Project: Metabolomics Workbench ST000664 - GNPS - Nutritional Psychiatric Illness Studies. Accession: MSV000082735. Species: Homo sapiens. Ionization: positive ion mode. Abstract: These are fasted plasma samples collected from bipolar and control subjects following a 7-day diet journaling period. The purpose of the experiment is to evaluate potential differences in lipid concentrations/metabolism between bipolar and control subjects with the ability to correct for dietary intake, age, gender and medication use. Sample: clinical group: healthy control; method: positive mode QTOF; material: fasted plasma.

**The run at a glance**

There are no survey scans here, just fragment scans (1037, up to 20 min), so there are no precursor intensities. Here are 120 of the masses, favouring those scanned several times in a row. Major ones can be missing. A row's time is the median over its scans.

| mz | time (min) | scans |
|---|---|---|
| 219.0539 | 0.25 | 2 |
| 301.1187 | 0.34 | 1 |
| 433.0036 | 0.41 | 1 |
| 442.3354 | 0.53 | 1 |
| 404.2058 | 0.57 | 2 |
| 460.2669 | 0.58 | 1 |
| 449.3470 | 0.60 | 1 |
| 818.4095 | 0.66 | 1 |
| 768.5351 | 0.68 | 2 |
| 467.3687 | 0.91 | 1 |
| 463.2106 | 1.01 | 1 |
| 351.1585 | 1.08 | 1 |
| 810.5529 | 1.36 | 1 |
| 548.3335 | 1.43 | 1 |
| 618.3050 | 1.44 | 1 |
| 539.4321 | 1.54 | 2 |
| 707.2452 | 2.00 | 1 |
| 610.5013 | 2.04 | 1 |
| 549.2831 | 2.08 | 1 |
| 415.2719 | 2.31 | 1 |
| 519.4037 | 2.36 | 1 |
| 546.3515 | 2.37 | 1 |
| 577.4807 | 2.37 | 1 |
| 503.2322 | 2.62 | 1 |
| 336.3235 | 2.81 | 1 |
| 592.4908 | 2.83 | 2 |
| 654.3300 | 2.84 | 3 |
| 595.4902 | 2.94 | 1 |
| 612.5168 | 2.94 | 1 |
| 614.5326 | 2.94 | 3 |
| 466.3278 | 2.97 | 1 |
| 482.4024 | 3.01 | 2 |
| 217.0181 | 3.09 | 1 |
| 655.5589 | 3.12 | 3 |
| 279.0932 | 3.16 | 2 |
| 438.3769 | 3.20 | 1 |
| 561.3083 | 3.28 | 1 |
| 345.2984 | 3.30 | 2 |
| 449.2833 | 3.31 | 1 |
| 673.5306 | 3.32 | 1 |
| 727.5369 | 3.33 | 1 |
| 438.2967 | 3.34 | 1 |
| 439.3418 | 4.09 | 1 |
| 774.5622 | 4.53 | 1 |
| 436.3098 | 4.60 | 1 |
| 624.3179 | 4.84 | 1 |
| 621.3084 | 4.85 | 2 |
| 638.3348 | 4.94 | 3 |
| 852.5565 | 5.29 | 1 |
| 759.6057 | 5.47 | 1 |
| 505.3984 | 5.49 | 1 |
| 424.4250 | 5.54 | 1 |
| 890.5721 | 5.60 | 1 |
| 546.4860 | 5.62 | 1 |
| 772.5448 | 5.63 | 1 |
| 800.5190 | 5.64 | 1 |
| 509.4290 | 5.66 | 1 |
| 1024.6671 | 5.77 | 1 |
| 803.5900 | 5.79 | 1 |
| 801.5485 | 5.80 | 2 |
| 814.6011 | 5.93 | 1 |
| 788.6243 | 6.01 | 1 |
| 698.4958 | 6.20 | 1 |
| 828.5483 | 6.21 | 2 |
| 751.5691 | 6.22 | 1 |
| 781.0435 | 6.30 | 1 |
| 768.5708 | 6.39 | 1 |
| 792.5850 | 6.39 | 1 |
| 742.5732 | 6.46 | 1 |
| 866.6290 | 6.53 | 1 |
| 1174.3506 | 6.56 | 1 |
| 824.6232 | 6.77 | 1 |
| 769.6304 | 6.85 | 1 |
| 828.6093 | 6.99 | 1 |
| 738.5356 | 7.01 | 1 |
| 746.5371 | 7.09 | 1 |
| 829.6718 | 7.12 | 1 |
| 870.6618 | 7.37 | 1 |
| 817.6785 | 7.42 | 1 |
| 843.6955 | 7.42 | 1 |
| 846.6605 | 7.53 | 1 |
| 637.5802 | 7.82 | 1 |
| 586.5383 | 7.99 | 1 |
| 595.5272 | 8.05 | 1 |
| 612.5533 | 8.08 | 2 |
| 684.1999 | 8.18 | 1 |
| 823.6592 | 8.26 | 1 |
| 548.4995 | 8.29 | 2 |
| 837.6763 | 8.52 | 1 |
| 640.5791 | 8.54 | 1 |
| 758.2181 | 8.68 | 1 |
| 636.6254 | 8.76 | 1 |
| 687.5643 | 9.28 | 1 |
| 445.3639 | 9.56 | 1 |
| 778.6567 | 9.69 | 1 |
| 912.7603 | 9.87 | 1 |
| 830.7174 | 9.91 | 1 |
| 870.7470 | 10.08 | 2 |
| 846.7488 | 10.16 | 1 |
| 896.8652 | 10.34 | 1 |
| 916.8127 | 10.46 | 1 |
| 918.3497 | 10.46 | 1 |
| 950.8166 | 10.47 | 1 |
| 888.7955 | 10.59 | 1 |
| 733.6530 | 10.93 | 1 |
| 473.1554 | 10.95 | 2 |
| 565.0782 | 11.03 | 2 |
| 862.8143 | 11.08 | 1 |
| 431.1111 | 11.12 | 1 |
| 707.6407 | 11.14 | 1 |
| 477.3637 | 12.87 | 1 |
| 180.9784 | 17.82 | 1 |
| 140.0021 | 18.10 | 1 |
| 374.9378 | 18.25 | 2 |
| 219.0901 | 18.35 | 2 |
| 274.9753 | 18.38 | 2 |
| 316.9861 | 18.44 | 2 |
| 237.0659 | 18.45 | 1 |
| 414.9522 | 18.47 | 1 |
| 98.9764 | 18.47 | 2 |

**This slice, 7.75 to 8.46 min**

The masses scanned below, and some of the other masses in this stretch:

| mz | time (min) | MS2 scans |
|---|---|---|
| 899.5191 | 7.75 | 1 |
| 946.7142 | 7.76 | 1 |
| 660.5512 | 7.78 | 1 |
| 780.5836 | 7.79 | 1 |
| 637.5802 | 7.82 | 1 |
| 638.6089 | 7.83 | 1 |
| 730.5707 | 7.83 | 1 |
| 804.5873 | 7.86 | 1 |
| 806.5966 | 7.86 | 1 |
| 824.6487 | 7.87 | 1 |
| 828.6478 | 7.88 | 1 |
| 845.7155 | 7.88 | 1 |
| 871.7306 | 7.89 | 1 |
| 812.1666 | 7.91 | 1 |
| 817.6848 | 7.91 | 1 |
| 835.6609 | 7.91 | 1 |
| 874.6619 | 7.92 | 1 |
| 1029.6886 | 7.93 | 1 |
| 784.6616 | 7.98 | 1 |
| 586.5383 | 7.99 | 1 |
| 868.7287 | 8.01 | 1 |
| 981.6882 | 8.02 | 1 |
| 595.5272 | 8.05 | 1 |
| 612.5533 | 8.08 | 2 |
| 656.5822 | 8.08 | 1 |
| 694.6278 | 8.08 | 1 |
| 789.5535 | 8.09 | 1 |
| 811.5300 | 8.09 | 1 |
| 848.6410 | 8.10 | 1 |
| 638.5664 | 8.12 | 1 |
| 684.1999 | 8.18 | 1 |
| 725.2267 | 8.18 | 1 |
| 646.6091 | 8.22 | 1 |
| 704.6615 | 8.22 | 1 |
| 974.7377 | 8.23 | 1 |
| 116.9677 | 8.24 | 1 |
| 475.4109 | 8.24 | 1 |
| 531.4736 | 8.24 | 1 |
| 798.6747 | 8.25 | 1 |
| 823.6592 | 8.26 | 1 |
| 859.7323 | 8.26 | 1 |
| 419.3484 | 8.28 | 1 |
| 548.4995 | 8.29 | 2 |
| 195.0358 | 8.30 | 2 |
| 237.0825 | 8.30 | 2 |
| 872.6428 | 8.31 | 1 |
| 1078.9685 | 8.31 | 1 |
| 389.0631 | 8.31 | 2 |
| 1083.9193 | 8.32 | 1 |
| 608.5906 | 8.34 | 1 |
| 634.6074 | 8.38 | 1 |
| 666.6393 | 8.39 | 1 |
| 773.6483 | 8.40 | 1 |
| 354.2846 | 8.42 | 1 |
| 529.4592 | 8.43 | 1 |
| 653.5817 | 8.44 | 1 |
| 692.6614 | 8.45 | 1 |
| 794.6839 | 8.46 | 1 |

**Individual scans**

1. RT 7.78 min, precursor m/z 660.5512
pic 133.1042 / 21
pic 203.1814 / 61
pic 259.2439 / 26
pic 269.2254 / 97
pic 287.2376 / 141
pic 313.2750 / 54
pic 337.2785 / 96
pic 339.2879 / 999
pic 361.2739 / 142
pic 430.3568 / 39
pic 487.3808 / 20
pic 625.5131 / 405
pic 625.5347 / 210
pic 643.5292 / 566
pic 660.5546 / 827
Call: Composition C41H74NO5+; not identified further. Likely class: Glycerolipids.
Assigned peaks:
203.1814 = C15H23+
269.2254 = C20H29+
287.2376 = C20H31O+
313.2750 = C19H37O3+
339.2879 = C21H39O3+
361.2739 = C23H37O3+
643.5292 = C41H71O5+ (NH3 lost)
660.5546 = precursor

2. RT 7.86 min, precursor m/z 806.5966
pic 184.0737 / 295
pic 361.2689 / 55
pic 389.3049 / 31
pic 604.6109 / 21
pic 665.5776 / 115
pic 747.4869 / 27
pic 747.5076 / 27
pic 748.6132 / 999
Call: Ion formula probably C47H85NO7P+.

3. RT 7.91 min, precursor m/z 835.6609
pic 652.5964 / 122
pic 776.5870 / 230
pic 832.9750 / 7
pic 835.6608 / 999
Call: Composition C47H93N2NaO6P+; not identified further.

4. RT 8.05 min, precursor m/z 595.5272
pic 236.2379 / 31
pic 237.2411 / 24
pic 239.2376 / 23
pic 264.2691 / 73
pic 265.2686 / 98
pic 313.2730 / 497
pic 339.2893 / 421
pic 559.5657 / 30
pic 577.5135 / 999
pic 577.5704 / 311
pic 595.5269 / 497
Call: Composition C37H71O5+; not identified further.

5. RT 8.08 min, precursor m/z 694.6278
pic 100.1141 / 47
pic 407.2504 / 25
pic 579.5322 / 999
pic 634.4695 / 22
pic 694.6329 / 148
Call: Ion formula probably C43H84NO5+.
Assigned peaks:
579.5322 = C37H71O4+ (C6H13NO lost)
694.6329 = precursor

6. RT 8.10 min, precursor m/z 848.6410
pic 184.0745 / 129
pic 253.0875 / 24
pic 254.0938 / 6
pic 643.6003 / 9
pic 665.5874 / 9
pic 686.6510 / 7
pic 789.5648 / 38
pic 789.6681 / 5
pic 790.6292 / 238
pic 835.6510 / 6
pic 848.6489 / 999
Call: Ion formula probably C50H91NO7P+.
Assigned peaks:
184.0745 = C5H15NO4P+
253.0875 = C16H13O3+
848.6489 = precursor

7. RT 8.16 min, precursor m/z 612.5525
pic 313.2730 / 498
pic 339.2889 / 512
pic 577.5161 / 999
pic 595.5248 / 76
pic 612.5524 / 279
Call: diacylglycerol; DG 16:0_18:1; C37H70O5; [M+NH4]+. Chain lengths come from the fragments; sn-positions and double-bond positions are open.
Assigned peaks:
313.2730 = C19H37O3+
339.2889 = C21H39O3+
577.5161 = C37H69O4+ (H2O + NH3 lost)
612.5524 = precursor

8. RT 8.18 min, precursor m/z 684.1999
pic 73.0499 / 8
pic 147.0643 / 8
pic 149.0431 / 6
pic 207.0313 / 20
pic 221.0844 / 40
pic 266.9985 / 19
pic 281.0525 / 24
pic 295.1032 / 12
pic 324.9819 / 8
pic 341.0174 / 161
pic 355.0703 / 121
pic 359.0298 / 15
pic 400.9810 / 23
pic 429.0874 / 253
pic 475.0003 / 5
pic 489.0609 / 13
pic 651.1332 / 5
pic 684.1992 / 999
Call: Likely siloxane background ion.

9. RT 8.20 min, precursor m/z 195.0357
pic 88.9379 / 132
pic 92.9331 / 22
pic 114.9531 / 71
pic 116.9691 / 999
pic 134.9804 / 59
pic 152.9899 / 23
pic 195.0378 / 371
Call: Likely inorganic or metal-containing ion.

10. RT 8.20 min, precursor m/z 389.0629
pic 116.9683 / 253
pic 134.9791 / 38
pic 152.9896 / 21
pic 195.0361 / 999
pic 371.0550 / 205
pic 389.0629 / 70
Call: The ion at 195.0361 would be the monomer if this is a proton-bound dimer. Losses from the precursor: H2O to 371.0550.

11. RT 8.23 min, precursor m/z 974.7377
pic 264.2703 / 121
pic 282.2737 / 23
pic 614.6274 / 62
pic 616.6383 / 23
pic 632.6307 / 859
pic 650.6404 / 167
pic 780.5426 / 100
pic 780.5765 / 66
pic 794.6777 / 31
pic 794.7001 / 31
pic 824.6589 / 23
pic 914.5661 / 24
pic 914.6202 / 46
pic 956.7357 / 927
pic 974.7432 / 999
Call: Losses from the precursor: H2O to 956.7357, C12H20O10 to 650.6404.

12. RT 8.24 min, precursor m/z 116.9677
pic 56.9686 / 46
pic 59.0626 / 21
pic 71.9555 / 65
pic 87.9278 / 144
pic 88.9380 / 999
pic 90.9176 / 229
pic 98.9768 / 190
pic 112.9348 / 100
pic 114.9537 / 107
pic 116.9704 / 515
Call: Likely inorganic or metal-containing ion.

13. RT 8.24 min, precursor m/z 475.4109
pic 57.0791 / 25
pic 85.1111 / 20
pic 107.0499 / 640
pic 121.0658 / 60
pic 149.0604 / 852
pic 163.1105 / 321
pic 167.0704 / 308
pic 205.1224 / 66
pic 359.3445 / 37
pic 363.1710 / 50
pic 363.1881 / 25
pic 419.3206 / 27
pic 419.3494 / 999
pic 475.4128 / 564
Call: C31H55O3+; most likely C31H54O3 as [M+H]+. No structure assigned. Likely class: Fatty Acyls. A better scan would help confirm this.
Ranked candidates for C31H54O3 [M+H]+:
octadecyl 3-(3-tert-butyl-4-hydroxyphenyl)propanoate, CCCCCCCCCCCCCCCCCCOC(=O)CCc1ccc(O)c(C(C)(C)C)c1 (0.41)
tetradecyl 3-(3,5-ditert-butyl-4-hydroxyphenyl)propanoate, CCCCCCCCCCCCCCOC(=O)CCc1cc(C(C)(C)C)c(O)c(C(C)(C)C)c1 (0.09)
octadecyl 3-(3-butan-2-yl-4-hydroxyphenyl)propanoate, CCCCCCCCCCCCCCCCCCOC(=O)CCc1ccc(O)c(C(C)CC)c1 (0.06)
octadecyl 3-(2-tert-butyl-4-hydroxyphenyl)propanoate, CCCCCCCCCCCCCCCCCCOC(=O)CCc1ccc(O)cc1C(C)(C)C (0.05)
CC(C)CCCCCCCCCCCOC(=O)CCc1cc(C(C)(C)C)c(O)c(C(C)(C)C)c1 (0.03)
not listed (0.36)
Assigned peaks:
107.0499 = C7H7O+
121.0658 = C8H9O+
149.0604 = C9H9O2+
167.0704 = C9H11O3+
205.1224 = C13H17O2+
475.4128 = precursor

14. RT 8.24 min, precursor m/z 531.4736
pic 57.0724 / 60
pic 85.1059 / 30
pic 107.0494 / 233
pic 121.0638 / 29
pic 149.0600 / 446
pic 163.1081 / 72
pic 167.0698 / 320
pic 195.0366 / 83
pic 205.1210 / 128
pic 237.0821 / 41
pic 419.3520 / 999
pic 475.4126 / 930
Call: [M+H]+ of C35H62O3; probably Irganox 1076, CCCCCCCCCCCCCCCCCCOC(=O)CCc1cc(C(C)(C)C)c(O)c(C(C)(C)C)c1 or a near isomer. Likely class: Fatty Acyls.
Assigned peaks:
107.0494 = C7H7O+
149.0600 = C9H9O2+
167.0698 = C9H11O3+
419.3520 = C27H47O3+ (C8H16 lost)
475.4126 = C31H55O3+ (C4H8 lost)

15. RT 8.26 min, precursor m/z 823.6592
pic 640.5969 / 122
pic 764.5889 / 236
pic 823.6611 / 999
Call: Lipid SM 41:1;O2 (C46H93N2O6P, [M+Na]+); chains and positions are not fixed.
Assigned peaks:
764.5889 = C43H84NNaO6P+ (C3H9N lost)
823.6611 = precursor

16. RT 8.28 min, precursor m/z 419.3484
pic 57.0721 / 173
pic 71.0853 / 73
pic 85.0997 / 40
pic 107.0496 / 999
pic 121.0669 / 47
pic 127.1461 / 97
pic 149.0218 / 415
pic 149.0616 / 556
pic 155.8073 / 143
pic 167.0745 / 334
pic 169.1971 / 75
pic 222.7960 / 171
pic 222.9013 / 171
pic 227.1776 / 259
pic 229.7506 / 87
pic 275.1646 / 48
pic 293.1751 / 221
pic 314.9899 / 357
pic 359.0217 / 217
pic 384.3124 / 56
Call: Composition C27H47O3+; not identified further. A better scan would help confirm this.

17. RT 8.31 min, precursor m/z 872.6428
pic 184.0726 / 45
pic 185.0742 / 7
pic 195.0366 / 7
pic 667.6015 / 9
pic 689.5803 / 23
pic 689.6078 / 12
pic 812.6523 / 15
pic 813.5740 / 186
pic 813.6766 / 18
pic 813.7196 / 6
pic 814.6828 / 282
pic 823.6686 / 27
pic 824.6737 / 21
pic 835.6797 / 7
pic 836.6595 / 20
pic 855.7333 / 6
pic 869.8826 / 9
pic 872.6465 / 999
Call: Composition C50H92NNaO7P+; not identified further.

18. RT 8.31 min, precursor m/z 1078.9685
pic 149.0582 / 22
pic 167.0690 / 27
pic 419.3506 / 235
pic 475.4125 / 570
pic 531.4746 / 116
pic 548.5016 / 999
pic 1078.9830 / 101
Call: Elutes with scan 14, and together they fit one molecule, C35H62O3, as [M+H]+ there and [2M+NH4]+ here. That would make the ion C70H128NO6+.

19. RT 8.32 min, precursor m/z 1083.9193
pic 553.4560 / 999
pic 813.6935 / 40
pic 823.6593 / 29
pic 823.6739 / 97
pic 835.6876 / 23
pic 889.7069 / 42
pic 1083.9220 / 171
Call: Appears at about the same time as scan 14, and together they fit one molecule, C35H62O3, as [M+H]+ there and [2M+Na]+ here. So this ion is probably C70H124NaO6+.

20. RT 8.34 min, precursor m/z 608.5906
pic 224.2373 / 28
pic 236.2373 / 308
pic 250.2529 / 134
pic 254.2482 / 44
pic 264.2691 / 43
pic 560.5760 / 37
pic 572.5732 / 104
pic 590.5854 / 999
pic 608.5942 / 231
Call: Tentatively the lipid Cer 39:1;O2 (C39H77NO3, [M+H]+).
Assigned peaks:
236.2373 = C16H30N+
250.2529 = C17H32N+
254.2482 = C16H32NO+
264.2691 = C18H34N+
572.5732 = C39H74NO+ (2 H2O lost)
590.5854 = C39H76NO2+ (H2O lost)
608.5942 = precursor

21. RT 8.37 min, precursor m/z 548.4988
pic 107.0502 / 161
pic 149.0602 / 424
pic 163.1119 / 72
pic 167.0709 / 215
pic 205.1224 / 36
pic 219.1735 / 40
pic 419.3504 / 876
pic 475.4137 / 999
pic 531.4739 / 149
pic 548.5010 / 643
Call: Appears at about the same time as scan 14, and the two masses fit one molecule, C35H62O3, as [M+H]+ there and [M+NH4]+ here. [M+NH4]+ of C35H62O3; probably Irganox 1076, CCCCCCCCCCCCCCCCCCOC(=O)CCc1cc(C(C)(C)C)c(O)c(C(C)(C)C)c1 or a near isomer. Likely class: Fatty Acyls.
Assigned peaks:
107.0502 = C7H7O+
149.0602 = C9H9O2+
163.1119 = C11H15O+
167.0709 = C9H11O3+
419.3504 = C27H47O3+ (C8H19N lost)
475.4137 = C31H55O3+ (C4H11N lost)
548.5010 = precursor

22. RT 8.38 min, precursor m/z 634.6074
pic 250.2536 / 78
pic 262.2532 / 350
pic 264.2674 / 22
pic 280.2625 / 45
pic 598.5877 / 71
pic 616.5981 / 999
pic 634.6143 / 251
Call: Composition C41H80NO3+; not identified further. A better scan would help confirm this.

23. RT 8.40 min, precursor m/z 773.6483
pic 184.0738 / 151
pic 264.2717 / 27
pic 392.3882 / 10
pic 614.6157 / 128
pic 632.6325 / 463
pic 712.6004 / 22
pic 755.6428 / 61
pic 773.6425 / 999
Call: Losses from the precursor: H2O to 755.6428, C2H8NO4P to 632.6325.

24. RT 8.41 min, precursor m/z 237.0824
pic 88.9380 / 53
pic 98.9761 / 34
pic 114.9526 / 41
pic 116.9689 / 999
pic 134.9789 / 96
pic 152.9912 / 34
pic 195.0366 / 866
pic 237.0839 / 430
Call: Likely inorganic or metal-containing ion.

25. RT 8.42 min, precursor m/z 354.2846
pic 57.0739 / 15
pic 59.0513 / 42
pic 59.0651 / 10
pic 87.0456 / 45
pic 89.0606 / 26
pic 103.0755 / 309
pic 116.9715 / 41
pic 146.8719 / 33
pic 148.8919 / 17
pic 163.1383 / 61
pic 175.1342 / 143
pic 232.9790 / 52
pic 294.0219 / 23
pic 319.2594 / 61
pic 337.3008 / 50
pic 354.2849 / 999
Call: C17H40NO6+; most likely C17H36O6 as [M+NH4]+. No structure assigned.
Ranked candidates for C17H36O6 [M+NH4]+:
CCCCOCCOCCOCOCCOCCOCCCC (0.18)
not listed (0.82)
Assigned peaks:
87.0456 = C4H7O2+
89.0606 = C4H9O2+
103.0755 = C5H11O2+
175.1342 = C9H19O3+
354.2849 = precursor

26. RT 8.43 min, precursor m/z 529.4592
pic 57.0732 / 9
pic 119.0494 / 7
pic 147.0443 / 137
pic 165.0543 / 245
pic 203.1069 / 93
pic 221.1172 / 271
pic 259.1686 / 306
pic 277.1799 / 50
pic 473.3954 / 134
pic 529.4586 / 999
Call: Tentatively CCCCCCCCCCCCCCCCCCOC(=O)C=Cc1cc(C(C)(C)C)c(O)c(C(C)(C)C)c1 or a related isomer (C35H60O3, [M+H]+).
Assigned peaks:
147.0443 = C9H7O2+
165.0543 = C9H9O3+
203.1069 = C13H15O2+
221.1172 = C13H17O3+
259.1686 = C17H23O2+
277.1799 = C17H25O3+
529.4586 = precursor

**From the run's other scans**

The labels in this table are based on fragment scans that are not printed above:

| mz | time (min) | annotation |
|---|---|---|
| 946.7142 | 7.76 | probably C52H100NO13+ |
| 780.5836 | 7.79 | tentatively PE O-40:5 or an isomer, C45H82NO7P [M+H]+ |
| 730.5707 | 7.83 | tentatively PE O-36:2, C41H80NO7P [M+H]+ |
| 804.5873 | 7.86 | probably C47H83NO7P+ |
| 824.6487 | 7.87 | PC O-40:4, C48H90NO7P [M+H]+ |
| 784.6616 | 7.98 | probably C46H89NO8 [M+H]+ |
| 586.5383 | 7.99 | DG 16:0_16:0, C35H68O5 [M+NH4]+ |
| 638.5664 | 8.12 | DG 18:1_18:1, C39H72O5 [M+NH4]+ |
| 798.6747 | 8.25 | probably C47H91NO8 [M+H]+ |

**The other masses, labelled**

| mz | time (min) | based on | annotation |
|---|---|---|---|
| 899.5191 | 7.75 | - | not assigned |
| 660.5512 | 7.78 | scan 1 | C41H74NO5+ |
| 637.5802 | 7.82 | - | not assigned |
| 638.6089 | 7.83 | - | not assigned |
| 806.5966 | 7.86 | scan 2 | tentatively C47H85NO7P+ |
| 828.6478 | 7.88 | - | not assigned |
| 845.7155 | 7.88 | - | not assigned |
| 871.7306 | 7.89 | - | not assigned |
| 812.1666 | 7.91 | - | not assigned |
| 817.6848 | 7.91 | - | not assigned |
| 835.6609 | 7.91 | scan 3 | probably C47H93N2NaO6P+ |
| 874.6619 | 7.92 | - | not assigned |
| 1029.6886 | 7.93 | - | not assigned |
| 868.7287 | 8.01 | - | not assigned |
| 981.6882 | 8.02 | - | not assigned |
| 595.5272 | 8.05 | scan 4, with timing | probably [M+H]+ of the molecule that gives 612.5533 (DG 16:0_18:1) |
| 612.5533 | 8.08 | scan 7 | DG 16:0_18:1, C37H70O5 [M+NH4]+ |
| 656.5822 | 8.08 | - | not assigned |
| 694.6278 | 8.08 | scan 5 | tentatively C43H84NO5+ |
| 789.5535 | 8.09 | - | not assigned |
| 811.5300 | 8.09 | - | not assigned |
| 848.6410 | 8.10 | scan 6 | tentatively C50H91NO7P+ |
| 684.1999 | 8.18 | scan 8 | probably a siloxane background ion |
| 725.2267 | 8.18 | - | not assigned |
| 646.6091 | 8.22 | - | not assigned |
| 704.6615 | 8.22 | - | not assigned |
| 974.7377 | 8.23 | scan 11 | not assigned |
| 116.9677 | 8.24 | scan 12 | probably an inorganic or metal-containing ion |
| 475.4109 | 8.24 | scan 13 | probably C31H54O3 [M+H]+ |
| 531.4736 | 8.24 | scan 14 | likely Irganox 1076 or an isomer, C35H62O3 [M+H]+, usually a lab contaminant |
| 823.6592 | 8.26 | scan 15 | SM 41:1;O2, C46H93N2O6P [M+Na]+ |
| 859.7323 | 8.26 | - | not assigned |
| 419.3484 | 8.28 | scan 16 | probably C27H47O3+ |
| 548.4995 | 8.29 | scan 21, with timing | probably [M+NH4]+ of the molecule that gives 531.4736 (likely Irganox 1076 or an isomer), usually a lab contaminant |
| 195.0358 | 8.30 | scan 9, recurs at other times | probably an inorganic or metal-containing ion (perhaps background, or a peak's tail) |
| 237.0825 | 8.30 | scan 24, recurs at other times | probably an inorganic or metal-containing ion (perhaps background, or a peak's tail) |
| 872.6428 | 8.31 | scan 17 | probably C50H92NNaO7P+ |
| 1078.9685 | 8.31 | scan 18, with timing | probably [2M+NH4]+ of the molecule that gives 531.4736 (likely Irganox 1076 or an isomer), usually a lab contaminant |
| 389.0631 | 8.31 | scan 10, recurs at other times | not assigned (perhaps background, or a peak's tail) |
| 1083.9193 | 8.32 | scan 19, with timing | probably [2M+Na]+ of the molecule that gives 531.4736 (likely Irganox 1076 or an isomer), usually a lab contaminant |
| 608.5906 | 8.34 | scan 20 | tentatively Cer 39:1;O2, C39H77NO3 [M+H]+ |
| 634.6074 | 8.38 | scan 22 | probably C41H80NO3+ |
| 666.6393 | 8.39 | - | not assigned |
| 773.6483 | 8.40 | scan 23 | not assigned |
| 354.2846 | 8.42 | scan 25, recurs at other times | probably C17H36O6 [M+NH4]+ (perhaps background, or a peak's tail) |
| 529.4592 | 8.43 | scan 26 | tentatively CCCCCCCCCCCCCCCCCCOC(=O)C=Cc1cc(C(C)(C)C)c(O)c(C(C)(C)C)c1 or an isomer, C35H60O3 [M+H]+, usually a lab contaminant |
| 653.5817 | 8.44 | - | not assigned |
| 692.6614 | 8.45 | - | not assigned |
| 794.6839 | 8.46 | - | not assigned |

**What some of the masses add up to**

- At 8.08 min, 2 masses probably come from one molecule, DG 16:0_18:1 (C37H70O5): 612.5533 [M+NH4]+ and 595.5272 [M+H]+.
- At 8.24 min, 4 masses probably come from one molecule, likely Irganox 1076 or an isomer (C35H62O3), usually a lab contaminant: 531.4736 [M+H]+, 548.4995 [M+NH4]+, 1083.9193 [2M+Na]+ and 1078.9685 [2M+NH4]+.